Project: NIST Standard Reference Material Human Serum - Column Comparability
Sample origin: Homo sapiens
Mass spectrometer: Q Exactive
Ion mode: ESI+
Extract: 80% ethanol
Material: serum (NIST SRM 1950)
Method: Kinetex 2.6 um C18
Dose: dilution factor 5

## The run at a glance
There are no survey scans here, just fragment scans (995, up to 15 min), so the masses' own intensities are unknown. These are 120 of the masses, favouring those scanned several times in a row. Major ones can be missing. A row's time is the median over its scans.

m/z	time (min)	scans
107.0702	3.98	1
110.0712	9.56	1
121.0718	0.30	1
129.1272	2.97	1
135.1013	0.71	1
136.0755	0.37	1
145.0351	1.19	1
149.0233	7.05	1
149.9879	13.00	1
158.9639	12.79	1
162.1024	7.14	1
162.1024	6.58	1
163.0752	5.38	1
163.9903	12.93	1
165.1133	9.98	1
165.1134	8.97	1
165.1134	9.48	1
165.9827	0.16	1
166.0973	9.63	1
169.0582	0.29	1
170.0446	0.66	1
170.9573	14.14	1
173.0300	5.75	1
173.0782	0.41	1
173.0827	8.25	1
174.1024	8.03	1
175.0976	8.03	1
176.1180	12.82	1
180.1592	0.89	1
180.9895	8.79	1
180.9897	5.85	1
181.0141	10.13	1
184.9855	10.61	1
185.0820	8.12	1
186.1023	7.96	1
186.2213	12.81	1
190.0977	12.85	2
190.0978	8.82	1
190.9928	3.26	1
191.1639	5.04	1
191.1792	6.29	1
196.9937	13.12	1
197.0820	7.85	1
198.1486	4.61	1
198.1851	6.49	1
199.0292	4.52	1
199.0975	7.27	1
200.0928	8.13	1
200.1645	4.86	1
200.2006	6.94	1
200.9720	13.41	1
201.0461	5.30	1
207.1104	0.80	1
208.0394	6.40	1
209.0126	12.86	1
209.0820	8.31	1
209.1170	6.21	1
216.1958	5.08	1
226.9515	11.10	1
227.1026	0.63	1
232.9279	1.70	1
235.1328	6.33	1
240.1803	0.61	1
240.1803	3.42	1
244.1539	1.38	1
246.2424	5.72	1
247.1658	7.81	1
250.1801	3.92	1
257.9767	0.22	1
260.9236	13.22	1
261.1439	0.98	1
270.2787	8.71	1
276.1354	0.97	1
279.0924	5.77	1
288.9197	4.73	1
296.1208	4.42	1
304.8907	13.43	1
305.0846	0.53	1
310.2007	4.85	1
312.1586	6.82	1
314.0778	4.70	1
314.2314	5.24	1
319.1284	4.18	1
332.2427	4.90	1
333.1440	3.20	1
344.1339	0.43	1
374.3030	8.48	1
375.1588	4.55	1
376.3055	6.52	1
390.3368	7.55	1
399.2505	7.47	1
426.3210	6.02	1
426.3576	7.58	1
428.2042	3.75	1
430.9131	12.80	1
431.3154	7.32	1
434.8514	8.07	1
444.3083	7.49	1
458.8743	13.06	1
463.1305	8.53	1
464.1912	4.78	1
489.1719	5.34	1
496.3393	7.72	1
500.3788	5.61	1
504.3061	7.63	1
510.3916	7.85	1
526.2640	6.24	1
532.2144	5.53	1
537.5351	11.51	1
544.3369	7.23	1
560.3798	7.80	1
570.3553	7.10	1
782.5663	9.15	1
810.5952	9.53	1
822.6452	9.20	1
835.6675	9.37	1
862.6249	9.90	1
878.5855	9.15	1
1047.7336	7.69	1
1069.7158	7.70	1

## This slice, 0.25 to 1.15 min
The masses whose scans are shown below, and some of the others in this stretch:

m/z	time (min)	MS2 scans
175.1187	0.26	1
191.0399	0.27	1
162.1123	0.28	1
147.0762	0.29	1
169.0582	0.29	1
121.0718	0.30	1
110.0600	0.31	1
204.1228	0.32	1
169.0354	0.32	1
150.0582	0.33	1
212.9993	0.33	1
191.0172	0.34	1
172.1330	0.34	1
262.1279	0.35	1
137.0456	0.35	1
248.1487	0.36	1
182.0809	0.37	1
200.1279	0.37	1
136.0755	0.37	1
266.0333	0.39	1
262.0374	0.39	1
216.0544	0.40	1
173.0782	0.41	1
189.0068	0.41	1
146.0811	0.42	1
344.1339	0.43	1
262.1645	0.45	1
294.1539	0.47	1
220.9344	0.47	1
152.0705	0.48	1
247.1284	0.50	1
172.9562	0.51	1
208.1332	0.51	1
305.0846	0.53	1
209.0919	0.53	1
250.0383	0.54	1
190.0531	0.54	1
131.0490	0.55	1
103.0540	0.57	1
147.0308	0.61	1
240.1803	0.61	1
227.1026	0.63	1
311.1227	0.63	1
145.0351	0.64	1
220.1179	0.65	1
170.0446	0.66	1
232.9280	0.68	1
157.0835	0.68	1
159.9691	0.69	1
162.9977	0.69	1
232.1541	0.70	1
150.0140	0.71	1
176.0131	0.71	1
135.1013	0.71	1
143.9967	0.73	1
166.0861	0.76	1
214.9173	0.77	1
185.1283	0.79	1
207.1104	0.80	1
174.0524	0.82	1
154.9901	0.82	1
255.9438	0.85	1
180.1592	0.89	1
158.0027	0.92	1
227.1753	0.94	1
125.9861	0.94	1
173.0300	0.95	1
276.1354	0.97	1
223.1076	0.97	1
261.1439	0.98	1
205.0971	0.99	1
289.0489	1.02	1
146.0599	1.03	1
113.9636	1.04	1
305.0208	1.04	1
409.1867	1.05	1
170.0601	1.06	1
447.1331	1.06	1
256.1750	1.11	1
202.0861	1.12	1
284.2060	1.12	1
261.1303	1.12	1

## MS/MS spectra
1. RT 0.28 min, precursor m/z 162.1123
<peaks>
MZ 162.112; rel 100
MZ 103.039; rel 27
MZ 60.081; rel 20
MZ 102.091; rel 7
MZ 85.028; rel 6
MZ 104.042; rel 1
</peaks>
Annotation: The ion is C7H16NO3+. Estimated probability 1.00.
Peaks:
60.081 = C3H10N+
85.028 = C4H5O2+
102.091 = C5H12NO+ (loss of C2H4O2)
103.039 = C4H7O3+ (loss of C3H9N)
162.112 = precursor

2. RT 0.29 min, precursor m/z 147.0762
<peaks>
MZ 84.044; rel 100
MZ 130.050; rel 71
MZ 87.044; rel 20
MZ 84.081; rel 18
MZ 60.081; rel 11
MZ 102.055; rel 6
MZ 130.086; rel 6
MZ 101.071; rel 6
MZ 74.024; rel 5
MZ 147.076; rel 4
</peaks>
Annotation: C5H10N2O3, seen as [M+H]+. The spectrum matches Glutamine, N=C(O)CCC(N)C(=O)O (MSI level 2).
Peaks:
84.044 = C4H6NO+ (loss of CH5NO2)
101.071 = C4H9N2O+ (loss of CH2O2)
102.055 = C4H8NO2+ (loss of CH3NO)
130.050 = C5H8NO3+ (loss of NH3)
147.076 = precursor

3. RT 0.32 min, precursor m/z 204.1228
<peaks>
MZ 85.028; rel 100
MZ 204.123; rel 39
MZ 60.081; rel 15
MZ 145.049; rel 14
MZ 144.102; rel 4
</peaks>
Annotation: The ion is C9H18NO4+. Estimated probability 1.00.
Peaks:
60.081 = C3H10N+
85.028 = C4H5O2+
145.049 = C6H9O4+ (loss of C3H9N)
204.123 = precursor

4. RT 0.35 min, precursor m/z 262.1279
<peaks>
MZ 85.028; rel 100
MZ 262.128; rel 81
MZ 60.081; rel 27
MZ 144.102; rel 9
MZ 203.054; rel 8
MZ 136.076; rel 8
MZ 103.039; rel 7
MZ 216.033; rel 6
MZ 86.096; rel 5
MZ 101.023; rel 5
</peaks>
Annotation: C11H19NO6, seen as [M+H]+: CAR 4:1;O2.
Peaks:
60.081 = C3H10N+
85.028 = C4H5O2+
101.023 = C4H5O3+
103.039 = C4H7O3+
144.102 = C7H14NO2+
203.054 = C8H11O6+ (loss of C3H9N)
262.128 = precursor

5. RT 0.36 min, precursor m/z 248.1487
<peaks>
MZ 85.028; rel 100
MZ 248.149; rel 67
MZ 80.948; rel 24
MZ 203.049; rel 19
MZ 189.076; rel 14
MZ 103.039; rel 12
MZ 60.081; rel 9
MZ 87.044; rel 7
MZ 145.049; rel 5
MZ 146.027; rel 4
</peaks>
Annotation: Lipid: CAR 4:0;O (C11H21NO5, [M+H]+).
Peaks:
60.081 = C3H10N+
85.028 = C4H5O2+
87.044 = C4H7O2+
103.039 = C4H7O3+
145.049 = C6H9O4+
189.076 = C8H13O5+ (loss of C3H9N)
248.149 = precursor

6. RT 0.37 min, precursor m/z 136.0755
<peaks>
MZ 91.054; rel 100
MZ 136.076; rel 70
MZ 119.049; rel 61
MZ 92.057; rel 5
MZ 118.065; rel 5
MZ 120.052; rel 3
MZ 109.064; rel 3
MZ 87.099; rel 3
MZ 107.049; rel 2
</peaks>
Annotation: The ion is C8H10NO+. May be an in-source fragment. Estimated probability 1.00.
Peaks:
91.054 = C7H7+ (loss of CH3NO)
118.065 = C8H8N+ (loss of H2O)
119.049 = C8H7O+ (loss of NH3)
136.076 = precursor

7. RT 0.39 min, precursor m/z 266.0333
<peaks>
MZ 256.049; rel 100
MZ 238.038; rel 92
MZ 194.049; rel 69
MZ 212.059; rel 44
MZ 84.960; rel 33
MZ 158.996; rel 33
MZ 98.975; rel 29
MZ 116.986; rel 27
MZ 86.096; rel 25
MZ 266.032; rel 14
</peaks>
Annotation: Reads as calcium adduct ion (CaC10H12NO5+). Estimated probability 0.64.

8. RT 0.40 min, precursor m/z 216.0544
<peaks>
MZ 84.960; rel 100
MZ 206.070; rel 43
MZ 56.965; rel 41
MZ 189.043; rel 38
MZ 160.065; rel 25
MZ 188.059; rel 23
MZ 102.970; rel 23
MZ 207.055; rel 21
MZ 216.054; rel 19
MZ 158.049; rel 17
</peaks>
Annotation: Reads as calcium adduct ion (CaC7H14NO4+). Estimated probability 0.83.

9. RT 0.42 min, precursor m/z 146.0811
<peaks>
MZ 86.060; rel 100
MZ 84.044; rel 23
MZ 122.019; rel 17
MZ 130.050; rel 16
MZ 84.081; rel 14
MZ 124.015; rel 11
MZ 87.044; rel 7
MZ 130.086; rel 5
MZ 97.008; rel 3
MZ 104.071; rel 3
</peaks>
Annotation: Formula C6H11NO3, ion [M+H]+. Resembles 4-acetamidobutanoate (C(=O)(O)CCCNC(C)=O) but not peak for peak; possibly an isomer.
Peaks:
84.081 = C5H10N+ (loss of CH2O3)
86.060 = C4H8NO+ (loss of C2H4O2)
87.044 = C4H7O2+ (loss of C2H5NO)
104.071 = C4H10NO2+ (loss of C2H2O)

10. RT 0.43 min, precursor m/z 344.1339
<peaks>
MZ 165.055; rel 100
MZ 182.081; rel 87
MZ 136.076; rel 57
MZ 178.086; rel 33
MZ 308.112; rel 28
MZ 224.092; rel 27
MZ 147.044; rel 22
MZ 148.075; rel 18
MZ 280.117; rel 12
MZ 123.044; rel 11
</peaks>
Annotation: The ion is C15H22NO8+. Estimated probability 1.00.
Peaks:
123.044 = C7H7O2+
136.076 = C8H10NO+
147.044 = C9H7O2+
148.075 = C9H10NO+
165.055 = C9H9O3+
178.086 = C10H12NO2+
182.081 = C9H12NO3+
224.092 = C11H14NO4+
280.117 = C14H18NO5+ (loss of CH2O2 + H2O)
308.112 = C15H18NO6+ (loss of 2 H2O)

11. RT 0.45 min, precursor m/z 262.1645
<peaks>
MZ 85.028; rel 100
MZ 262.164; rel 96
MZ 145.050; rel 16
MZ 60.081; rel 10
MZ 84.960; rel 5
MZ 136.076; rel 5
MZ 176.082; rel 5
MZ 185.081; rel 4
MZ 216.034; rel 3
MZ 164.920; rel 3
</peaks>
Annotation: acylcarnitine; CAR 5:0;O; C12H23NO5; [M+H]+.
Peaks:
60.081 = C3H10N+
85.028 = C4H5O2+
136.076 = C8H10NO+
145.050 = C6H9O4+
262.164 = precursor

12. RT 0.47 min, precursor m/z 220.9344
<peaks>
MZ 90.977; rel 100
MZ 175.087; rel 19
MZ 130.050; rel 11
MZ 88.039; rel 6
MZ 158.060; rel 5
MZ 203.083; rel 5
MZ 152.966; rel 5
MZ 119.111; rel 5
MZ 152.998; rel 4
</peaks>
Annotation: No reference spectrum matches. No confident formula.

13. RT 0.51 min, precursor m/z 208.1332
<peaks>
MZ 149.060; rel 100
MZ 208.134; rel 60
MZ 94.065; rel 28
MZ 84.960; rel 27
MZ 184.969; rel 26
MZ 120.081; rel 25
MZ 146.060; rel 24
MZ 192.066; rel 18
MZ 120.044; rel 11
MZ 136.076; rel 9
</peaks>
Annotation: The ion is C12H18NO2+. Estimated probability 0.98.
Peaks:
94.065 = C6H8N+
120.044 = C7H6NO+ (loss of C5H12O)
120.081 = C8H10N+ (loss of C4H8O2)
136.076 = C8H10NO+ (loss of C4H8O)
146.060 = C9H8NO+
149.060 = C9H9O2+ (loss of C3H9N)
208.134 = precursor

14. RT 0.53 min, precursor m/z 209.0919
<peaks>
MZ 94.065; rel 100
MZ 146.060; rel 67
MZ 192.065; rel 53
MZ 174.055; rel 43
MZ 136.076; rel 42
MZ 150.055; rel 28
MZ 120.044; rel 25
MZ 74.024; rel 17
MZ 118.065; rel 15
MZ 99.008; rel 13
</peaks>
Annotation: Neutral formula C10H12N2O3 ([M+H]+); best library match Kynurenine, SMILES Nc1ccccc1C(=O)CC(N)C(=O)O.
Peaks:
74.024 = C2H4NO2+
94.065 = C6H8N+ from *c1ccccc1N
99.008 = C4H3O3+
118.065 = C8H8N+ (loss of C2H5NO3)
120.044 = C7H6NO+ from *C(=O)c1ccccc1N
136.076 = C8H10NO+ from *CC(=O)c1ccccc1N
146.060 = C9H8NO+ (loss of CH5NO2)
150.055 = C8H8NO2+ (loss of C2H5NO)
174.055 = C10H8NO2+ (loss of H2O + NH3)
192.065 = C10H10NO3+ (loss of NH3)

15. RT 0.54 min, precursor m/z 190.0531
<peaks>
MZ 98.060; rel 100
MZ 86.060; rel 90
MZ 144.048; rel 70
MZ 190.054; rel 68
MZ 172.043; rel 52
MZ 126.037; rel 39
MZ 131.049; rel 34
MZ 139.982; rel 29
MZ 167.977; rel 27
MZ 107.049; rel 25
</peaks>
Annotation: The ion is C7H12NO3S+. Estimated probability 0.99.
Peaks:
86.060 = C4H8NO+
98.060 = C5H8NO+ (loss of C2H4O2S)
107.049 = C7H7O+
126.037 = C6H8NS+ (loss of CH2O2 + H2O)
144.048 = C6H10NOS+ (loss of CH2O2)
172.043 = C7H10NO2S+ (loss of H2O)
190.054 = precursor

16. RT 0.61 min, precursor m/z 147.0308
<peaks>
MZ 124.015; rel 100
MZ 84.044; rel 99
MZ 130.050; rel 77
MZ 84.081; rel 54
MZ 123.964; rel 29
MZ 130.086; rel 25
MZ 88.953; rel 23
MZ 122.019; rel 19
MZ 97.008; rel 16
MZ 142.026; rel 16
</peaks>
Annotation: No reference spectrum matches. No confident formula. Small ions: 84.044 C4H6NO+.

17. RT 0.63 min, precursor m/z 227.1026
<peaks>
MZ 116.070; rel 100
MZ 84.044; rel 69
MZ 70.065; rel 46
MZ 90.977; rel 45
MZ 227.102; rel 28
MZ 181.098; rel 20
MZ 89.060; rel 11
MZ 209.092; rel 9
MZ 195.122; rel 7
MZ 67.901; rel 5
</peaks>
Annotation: [M+H]+, C10H14N2O4, O=C1CCC(C(=O)N2CCCC2C(=O)O)N1, PyroGlu-Pro [level 2].
Peaks:
70.065 = C4H8N+ pyrrolinium (proline/pyrrolidine immonium)
84.044 = C4H6NO+ from *C1CCC(=O)N1
116.070 = C5H10NO2+
181.098 = C9H13N2O2+ (loss of CH2O2)
209.092 = C10H13N2O3+ (loss of H2O)
227.102 = precursor

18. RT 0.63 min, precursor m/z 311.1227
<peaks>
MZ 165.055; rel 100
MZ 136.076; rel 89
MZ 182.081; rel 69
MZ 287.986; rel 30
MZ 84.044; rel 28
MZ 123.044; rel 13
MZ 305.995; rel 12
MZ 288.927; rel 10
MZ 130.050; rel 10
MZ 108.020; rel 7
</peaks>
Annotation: Level 3: C14H18N2O6 | [M+H]+ | Glutamyltyrosine or isomer | NC(CCC(O)=NC(Cc1ccc(O)cc1)C(=O)O)C(=O)O.
Peaks:
84.044 = C4H6NO+
123.044 = C7H7O2+
130.050 = C5H8NO3+
136.076 = C8H10NO+
165.055 = C9H9O3+
182.081 = C9H12NO3+

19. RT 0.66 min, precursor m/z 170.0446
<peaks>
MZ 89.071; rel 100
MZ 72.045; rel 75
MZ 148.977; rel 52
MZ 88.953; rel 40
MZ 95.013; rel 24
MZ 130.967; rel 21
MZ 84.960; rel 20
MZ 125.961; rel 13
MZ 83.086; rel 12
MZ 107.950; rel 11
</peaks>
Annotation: C7H8NO4+; most likely C7H7NO4 as [M+H]+. No structure assigned. Much of the strong signal is not assigned to this ion.

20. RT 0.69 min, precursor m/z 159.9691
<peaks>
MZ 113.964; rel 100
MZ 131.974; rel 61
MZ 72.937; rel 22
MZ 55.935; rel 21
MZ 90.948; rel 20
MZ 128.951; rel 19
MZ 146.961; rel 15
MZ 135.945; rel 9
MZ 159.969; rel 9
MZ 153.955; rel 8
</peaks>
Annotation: Likely inorganic or metal-containing ion. Estimated probability 0.80.

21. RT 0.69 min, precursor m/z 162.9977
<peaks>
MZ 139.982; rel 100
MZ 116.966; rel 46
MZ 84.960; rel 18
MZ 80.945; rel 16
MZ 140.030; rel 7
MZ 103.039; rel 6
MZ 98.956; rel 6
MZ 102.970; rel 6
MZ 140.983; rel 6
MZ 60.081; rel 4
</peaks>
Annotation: Likely inorganic or metal-containing ion. A better scan would help confirm this. Estimated probability 0.78.

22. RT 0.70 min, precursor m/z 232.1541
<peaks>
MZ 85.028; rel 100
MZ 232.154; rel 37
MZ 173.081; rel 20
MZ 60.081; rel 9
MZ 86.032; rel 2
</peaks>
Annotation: Lipid: CAR 4:0 (C11H21NO4, [M+H]+).
Peaks:
60.081 = C3H10N+
85.028 = C4H5O2+
173.081 = C8H13O4+ (loss of C3H9N)
232.154 = precursor

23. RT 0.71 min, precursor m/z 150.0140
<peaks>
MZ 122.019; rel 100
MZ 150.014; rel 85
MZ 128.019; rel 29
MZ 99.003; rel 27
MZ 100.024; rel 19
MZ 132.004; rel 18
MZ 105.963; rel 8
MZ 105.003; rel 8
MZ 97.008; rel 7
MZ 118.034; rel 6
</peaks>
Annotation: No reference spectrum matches. No confident formula. Precursor loses H2O to 132.004, CO to 122.019.

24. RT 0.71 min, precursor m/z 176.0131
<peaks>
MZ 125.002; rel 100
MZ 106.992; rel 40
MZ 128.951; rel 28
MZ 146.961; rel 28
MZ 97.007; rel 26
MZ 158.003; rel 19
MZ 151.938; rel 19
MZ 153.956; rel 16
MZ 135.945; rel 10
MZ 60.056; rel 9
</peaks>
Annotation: Likely inorganic or metal-containing ion. A better scan would help confirm this. Estimated probability 0.77.

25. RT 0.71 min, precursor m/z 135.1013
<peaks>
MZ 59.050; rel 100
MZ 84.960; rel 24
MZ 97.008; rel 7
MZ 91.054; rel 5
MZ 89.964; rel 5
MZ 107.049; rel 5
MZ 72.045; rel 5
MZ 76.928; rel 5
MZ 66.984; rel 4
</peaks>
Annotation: C6H15O3+; most likely C6H14O3 as [M+H]+. No structure assigned. A better scan would help confirm this. Estimated probability 0.91.
Peaks:
59.050 = C3H7O+ (loss of C3H8O2)
Candidates for C6H14O3 [M+H]+, with the chance of each:
Diglyme, COCCOCCOC, p=15%
poly(propylene glycol) macromolecule, CC(O)COC(C)CO, p=10%
1,1'-oxydi-2-propanol, CC(O)COCC(C)O, p=7%
2-(1-hydroxypropan-2-yloxy)propan-1-ol, CC(CO)OC(C)CO, p=4%
1-methoxy-1-(1-methoxyethoxy)ethane, COC(C)OC(C)OC, p=4%
other, p=60%

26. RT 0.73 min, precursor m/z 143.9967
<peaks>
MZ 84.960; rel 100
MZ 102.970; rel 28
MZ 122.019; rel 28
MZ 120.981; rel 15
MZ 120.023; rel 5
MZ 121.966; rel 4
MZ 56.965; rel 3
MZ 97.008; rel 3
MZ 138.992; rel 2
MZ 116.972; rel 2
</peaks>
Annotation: Likely inorganic or metal-containing ion. Estimated probability 0.80.

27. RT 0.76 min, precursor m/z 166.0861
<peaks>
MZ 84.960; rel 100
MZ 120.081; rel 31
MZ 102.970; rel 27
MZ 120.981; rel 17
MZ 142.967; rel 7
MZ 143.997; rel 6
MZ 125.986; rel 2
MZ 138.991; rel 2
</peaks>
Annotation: The ion is C9H12NO2+. Much of the strong signal is not assigned to this ion.

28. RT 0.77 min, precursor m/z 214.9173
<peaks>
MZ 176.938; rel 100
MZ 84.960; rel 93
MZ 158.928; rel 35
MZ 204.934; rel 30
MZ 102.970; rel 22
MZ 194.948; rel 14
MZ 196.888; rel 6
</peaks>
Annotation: Likely inorganic or metal-containing ion. Estimated probability 0.80.

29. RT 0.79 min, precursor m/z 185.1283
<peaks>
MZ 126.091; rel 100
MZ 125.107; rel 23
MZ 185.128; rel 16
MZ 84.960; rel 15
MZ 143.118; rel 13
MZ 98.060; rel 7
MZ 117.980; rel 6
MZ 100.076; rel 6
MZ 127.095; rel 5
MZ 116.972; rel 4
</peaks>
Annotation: Tentatively N-[3-(2-oxopyrrolidin-1-yl)propyl]acetamide, CC(=O)NCCCN1CCCC1=O or a related isomer (C9H16N2O2, [M+H]+). Estimated probability 0.51.
Peaks:
98.060 = C5H8NO+ (loss of C4H9NO)
100.076 = C5H10NO+ (loss of C4H7NO)
125.107 = C7H13N2+ (loss of C2H4O2)
126.091 = C7H12NO+ (loss of C2H5NO)
143.118 = C7H15N2O+ (loss of C2H2O)
185.128 = precursor
Candidates for C9H16N2O2 [M+H]+, with the chance of each:
N-[3-(2-oxopyrrolidin-1-yl)propyl]acetamide, CC(=O)NCCCN1CCCC1=O, p=38%
other, p=62%

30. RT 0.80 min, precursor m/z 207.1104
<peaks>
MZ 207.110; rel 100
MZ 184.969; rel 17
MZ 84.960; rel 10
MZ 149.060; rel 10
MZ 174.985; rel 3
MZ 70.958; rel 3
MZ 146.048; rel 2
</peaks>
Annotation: Appears at about the same time as scan 29, and the two masses fit one molecule, C9H16N2O2, as [M+H]+ there and [M+Na]+ here. The ion is then C9H16N2NaO2+.

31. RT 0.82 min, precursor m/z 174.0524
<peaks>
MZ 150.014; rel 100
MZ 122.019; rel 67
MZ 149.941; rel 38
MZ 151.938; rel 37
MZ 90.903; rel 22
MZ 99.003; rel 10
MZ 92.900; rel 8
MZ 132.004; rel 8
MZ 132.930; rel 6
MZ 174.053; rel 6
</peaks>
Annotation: Ion formula probably C8H9NNaO2+. This ion alone may not settle the call. Much of the strong signal is not assigned to this ion.

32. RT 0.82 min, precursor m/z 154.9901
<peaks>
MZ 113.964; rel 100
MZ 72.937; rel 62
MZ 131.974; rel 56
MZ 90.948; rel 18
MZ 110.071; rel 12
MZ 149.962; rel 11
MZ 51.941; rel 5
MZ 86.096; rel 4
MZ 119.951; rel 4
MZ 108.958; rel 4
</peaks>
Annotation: Likely inorganic or metal-containing ion. Estimated probability 0.80.

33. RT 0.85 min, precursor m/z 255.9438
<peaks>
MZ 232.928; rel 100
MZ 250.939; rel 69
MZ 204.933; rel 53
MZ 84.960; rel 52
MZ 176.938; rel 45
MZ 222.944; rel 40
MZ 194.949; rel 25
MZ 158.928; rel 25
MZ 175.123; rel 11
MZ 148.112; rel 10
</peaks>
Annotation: Likely inorganic or metal-containing ion. Estimated probability 0.80.

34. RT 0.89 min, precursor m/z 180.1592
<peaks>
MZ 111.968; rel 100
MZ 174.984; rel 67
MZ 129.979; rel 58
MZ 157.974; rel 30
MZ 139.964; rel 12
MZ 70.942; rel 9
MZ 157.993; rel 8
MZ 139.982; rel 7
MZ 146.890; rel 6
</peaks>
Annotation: Likely inorganic or metal-containing ion. Estimated probability 0.80.

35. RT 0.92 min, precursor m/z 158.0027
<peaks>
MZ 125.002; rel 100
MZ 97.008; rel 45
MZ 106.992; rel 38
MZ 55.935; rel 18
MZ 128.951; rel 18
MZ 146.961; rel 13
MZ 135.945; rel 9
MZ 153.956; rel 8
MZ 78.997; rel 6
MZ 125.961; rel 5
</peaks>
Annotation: Likely inorganic or metal-containing ion. A better scan would help confirm this. Estimated probability 0.78.

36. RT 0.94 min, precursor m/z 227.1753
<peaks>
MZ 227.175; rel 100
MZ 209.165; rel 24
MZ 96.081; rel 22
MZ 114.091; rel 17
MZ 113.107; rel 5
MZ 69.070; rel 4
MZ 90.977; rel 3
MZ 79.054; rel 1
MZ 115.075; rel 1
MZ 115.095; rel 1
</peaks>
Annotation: The ion is C12H23N2O2+. Estimated probability 0.99.
Peaks:
69.070 = C5H9+
79.054 = C6H7+
96.081 = C6H10N+
113.107 = C6H13N2+
114.091 = C6H12NO+
209.165 = C12H21N2O+ (loss of H2O)
227.175 = precursor

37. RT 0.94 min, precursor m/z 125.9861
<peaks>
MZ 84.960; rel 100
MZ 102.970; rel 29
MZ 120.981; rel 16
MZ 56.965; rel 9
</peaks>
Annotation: Reads as calcium adduct ion (CaC3H4NO2+). Estimated probability 0.65.

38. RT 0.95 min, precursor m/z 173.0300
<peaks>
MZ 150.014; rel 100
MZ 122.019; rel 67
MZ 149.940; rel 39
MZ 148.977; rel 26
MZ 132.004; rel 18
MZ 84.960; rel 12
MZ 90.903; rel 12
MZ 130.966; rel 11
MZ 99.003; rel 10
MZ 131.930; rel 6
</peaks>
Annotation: Likely inorganic or metal-containing ion. A better scan would help confirm this. Estimated probability 0.78.

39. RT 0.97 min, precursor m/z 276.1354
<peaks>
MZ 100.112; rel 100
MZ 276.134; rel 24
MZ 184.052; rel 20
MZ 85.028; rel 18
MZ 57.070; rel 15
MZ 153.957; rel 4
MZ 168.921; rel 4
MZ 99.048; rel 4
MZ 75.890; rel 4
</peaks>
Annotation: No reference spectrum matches. Tentative formulas, best first: C12H23NO4P+ 0.33. Small ions: 100.112 C6H14N+, 85.028 C4H5O2+, 57.070 C4H9+.

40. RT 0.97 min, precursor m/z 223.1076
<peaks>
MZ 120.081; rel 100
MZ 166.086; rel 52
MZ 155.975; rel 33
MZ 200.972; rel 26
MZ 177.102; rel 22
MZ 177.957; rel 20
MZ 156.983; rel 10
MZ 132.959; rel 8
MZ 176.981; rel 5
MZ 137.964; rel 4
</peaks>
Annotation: Tentatively Glycyl-phenylalanine, NCC(=O)NC(Cc1ccccc1)C(=O)O or a related isomer (C11H14N2O3, [M+H]+). Estimated probability 0.66.
Peaks:
120.081 = C8H10N+
166.086 = C9H12NO2+ (loss of C2H3NO)
177.102 = C10H13N2O+ (loss of CH2O2)

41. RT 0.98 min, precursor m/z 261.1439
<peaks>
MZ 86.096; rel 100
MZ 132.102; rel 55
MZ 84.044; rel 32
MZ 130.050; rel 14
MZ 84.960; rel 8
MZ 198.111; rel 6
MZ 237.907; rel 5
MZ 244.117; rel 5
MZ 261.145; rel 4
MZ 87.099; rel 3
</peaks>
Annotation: [M+H]+ of gamma-Glutamylleucine (C11H20N2O5); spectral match. CC(C)CC(N=C(O)CCC(N)C(=O)O)C(=O)O Isomers are not excluded.
Peaks:
84.044 = C4H6NO+
86.096 = C5H12N+
130.050 = C5H8NO3+
132.102 = C6H14NO2+
244.117 = C11H18NO5+ (loss of NH3)
261.145 = precursor

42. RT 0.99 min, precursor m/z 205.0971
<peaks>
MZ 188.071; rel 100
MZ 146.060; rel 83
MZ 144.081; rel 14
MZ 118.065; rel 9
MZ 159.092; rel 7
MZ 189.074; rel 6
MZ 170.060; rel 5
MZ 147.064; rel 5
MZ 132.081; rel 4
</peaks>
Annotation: C11H12N2O2, seen as [M+H]+. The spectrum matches Tryptophan, NC(Cc1c[nH]c2ccccc12)C(=O)O (MSI level 2). The spectrum does not separate it from O=C(O)CNCc1c[nH]c2ccccc12.
Peaks:
118.065 = C8H8N+ (loss of C3H5NO2)
132.081 = C9H10N+ (loss of C2H3NO2)
144.081 = C10H10N+ (loss of CH3NO2)
146.060 = C9H8NO+ (loss of C2H5NO)
159.092 = C10H11N2+ (loss of CH2O2)
170.060 = C11H8NO+ (loss of H2O + NH3)
188.071 = C11H10NO2+ (loss of NH3)

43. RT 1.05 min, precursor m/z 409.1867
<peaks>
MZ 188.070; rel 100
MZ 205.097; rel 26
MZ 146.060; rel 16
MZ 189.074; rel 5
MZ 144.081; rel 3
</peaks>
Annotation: Comes out with scan 42, and the two masses fit one molecule, C11H12N2O2, as [M+H]+ there and [2M+H]+ here. So this ion is probably C22H25N4O4+.
Peaks:
146.060 = C9H8NO+
188.070 = C11H10NO2+
205.097 = C11H13N2O2+

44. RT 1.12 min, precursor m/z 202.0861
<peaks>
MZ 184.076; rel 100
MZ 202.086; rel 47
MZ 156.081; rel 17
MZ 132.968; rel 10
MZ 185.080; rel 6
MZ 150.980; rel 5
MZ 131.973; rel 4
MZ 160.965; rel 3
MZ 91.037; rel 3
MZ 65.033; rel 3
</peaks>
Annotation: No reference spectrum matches. Tentative formulas, best first: C12H12NO2+ 0.95. Top candidate: [M+H]+ of C12H11NO2. Under C12H12NO2+: fragments: 184.076 C12H10NO+, 156.081 C11H10N+. Precursor loses H2O to 184.076, CH2O2 to 156.081.

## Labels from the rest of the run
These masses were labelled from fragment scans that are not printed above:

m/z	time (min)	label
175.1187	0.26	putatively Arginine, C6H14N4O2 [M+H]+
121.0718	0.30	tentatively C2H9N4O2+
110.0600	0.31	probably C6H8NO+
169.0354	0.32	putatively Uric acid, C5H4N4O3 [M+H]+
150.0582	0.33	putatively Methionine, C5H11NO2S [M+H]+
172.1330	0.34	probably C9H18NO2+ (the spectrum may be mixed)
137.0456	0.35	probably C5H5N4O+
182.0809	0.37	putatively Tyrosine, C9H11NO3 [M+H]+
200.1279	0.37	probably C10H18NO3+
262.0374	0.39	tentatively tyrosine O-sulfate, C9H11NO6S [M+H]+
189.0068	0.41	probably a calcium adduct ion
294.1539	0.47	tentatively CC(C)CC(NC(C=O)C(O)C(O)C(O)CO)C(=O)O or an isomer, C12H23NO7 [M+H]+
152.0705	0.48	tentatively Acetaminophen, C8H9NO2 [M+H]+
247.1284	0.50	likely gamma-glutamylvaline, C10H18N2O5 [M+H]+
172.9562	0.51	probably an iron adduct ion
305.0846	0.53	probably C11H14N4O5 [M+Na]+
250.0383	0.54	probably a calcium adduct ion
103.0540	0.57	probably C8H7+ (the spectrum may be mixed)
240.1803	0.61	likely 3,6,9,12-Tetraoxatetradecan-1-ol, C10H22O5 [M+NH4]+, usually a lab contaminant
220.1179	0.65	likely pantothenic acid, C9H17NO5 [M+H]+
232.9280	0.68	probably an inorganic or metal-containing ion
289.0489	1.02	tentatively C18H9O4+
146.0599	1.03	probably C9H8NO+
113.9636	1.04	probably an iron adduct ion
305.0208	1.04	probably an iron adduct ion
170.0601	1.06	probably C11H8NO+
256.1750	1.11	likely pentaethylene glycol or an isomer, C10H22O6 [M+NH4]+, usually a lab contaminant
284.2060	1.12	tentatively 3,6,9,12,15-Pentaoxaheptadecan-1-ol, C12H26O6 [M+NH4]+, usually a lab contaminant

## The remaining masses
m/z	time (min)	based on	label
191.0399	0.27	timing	probably [M+2Na-H]+ of the molecule that gives 147.0762 (putatively Glutamine)
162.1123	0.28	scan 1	C7H16NO3+
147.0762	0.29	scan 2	putatively Glutamine, C5H10N2O3 [M+H]+
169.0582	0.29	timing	probably [M+Na]+ of the molecule that gives 147.0762 (putatively Glutamine)
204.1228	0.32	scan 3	C9H18NO4+
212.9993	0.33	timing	probably [M+2Na-H]+ of the molecule that gives 169.0354 (putatively Uric acid)
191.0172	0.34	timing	probably [M+Na]+ of the molecule that gives 169.0354 (putatively Uric acid)
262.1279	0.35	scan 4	putatively CAR 4:1;O2, C11H19NO6 [M+H]+
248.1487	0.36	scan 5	CAR 4:0;O, C11H21NO5 [M+H]+
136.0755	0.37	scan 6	C8H10NO+
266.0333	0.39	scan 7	probably a calcium adduct ion
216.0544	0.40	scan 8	probably a calcium adduct ion
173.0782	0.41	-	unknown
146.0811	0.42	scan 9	tentatively 4-acetamidobutanoate or an isomer, C6H11NO3 [M+H]+
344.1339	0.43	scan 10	C15H22NO8+
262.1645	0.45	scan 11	CAR 5:0;O, C12H23NO5 [M+H]+
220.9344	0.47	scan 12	unknown
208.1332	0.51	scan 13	C12H18NO2+
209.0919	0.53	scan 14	putatively Kynurenine, C10H12N2O3 [M+H]+
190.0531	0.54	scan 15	C7H12NO3S+
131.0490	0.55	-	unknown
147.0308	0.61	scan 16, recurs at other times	unknown (perhaps background, or a peak's tail)
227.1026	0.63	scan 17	putatively PyroGlu-Pro, C10H14N2O4 [M+H]+
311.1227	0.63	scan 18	tentatively Glutamyltyrosine or an isomer, C14H18N2O6 [M+H]+
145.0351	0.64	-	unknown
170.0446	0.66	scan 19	probably C7H7NO4 [M+H]+ (the spectrum may be mixed)
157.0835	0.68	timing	probably [M+Na]+ of the molecule that gives 135.1013 (C6H14O3)
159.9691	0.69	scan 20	probably an inorganic or metal-containing ion
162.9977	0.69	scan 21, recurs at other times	probably an inorganic or metal-containing ion (perhaps background, or a peak's tail)
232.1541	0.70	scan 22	CAR 4:0, C11H21NO4 [M+H]+
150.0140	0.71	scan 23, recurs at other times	unknown (perhaps background, or a peak's tail)
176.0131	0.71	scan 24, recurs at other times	probably an inorganic or metal-containing ion (perhaps background, or a peak's tail)
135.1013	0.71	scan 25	probably C6H14O3 [M+H]+
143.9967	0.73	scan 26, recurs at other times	probably an inorganic or metal-containing ion (perhaps background, or a peak's tail)
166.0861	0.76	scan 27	probably C9H12NO2+ (the spectrum may be mixed)
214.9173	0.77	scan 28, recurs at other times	probably an inorganic or metal-containing ion (perhaps background, or a peak's tail)
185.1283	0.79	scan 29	tentatively N-[3-(2-oxopyrrolidin-1-yl)propyl]acetamide or an isomer, C9H16N2O2 [M+H]+
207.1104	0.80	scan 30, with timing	probably [M+Na]+ of the molecule that gives 185.1283 (tentatively N-[3-(2-oxopyrrolidin-1-yl)propyl]acetamide or an isomer)
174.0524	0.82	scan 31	tentatively C8H9NNaO2+ (the spectrum may be mixed)
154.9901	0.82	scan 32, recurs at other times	probably an inorganic or metal-containing ion (perhaps background, or a peak's tail)
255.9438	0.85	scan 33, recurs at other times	probably an inorganic or metal-containing ion (perhaps background, or a peak's tail)
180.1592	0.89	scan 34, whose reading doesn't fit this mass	unknown
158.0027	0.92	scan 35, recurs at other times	probably an inorganic or metal-containing ion (perhaps background, or a peak's tail)
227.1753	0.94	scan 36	C12H23N2O2+
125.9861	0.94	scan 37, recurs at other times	probably a calcium adduct ion (perhaps background, or a peak's tail)
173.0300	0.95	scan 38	probably an inorganic or metal-containing ion
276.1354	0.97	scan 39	unknown
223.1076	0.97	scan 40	tentatively Glycyl-phenylalanine or an isomer, C11H14N2O3 [M+H]+
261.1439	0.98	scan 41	putatively gamma-Glutamylleucine or an isomer, C11H20N2O5 [M+H]+
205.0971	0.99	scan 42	putatively Tryptophan or an isomer, C11H12N2O2 [M+H]+
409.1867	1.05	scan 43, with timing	probably [2M+H]+ of the molecule that gives 205.0971 (putatively Tryptophan or an isomer)
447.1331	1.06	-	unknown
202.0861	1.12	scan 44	unknown
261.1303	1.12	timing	probably [M+Na]+ of the molecule that gives 256.1750 (likely pentaethylene glycol or an isomer), usually a lab contaminant

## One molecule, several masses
- At 0.29 min, 3 masses probably come from one molecule, putatively Glutamine (C5H10N2O3): 147.0762 [M+H]+, 169.0582 [M+Na]+ and 191.0399 [M+2Na-H]+.
- At 0.32 min, 3 masses probably come from one molecule, putatively Uric acid (C5H4N4O3): 169.0354 [M+H]+, 191.0172 [M+Na]+ and 212.9993 [M+2Na-H]+.
- At 0.71 min, 2 masses probably come from one molecule, C6H14O3: 135.1013 [M+H]+ and 157.0835 [M+Na]+.
- At 0.79 min, 2 masses probably come from one molecule, tentatively N-[3-(2-oxopyrrolidin-1-yl)propyl]acetamide or an isomer (C9H16N2O2): 185.1283 [M+H]+ and 207.1104 [M+Na]+.
- At 0.99 min, 2 masses probably come from one molecule, putatively Tryptophan or an isomer (C11H12N2O2): 205.0971 [M+H]+ and 409.1867 [2M+H]+.
- At 1.11 min, 2 masses probably come from one molecule, likely pentaethylene glycol or an isomer (C10H22O6), usually a lab contaminant: 256.1750 [M+NH4]+ and 261.1303 [M+Na]+.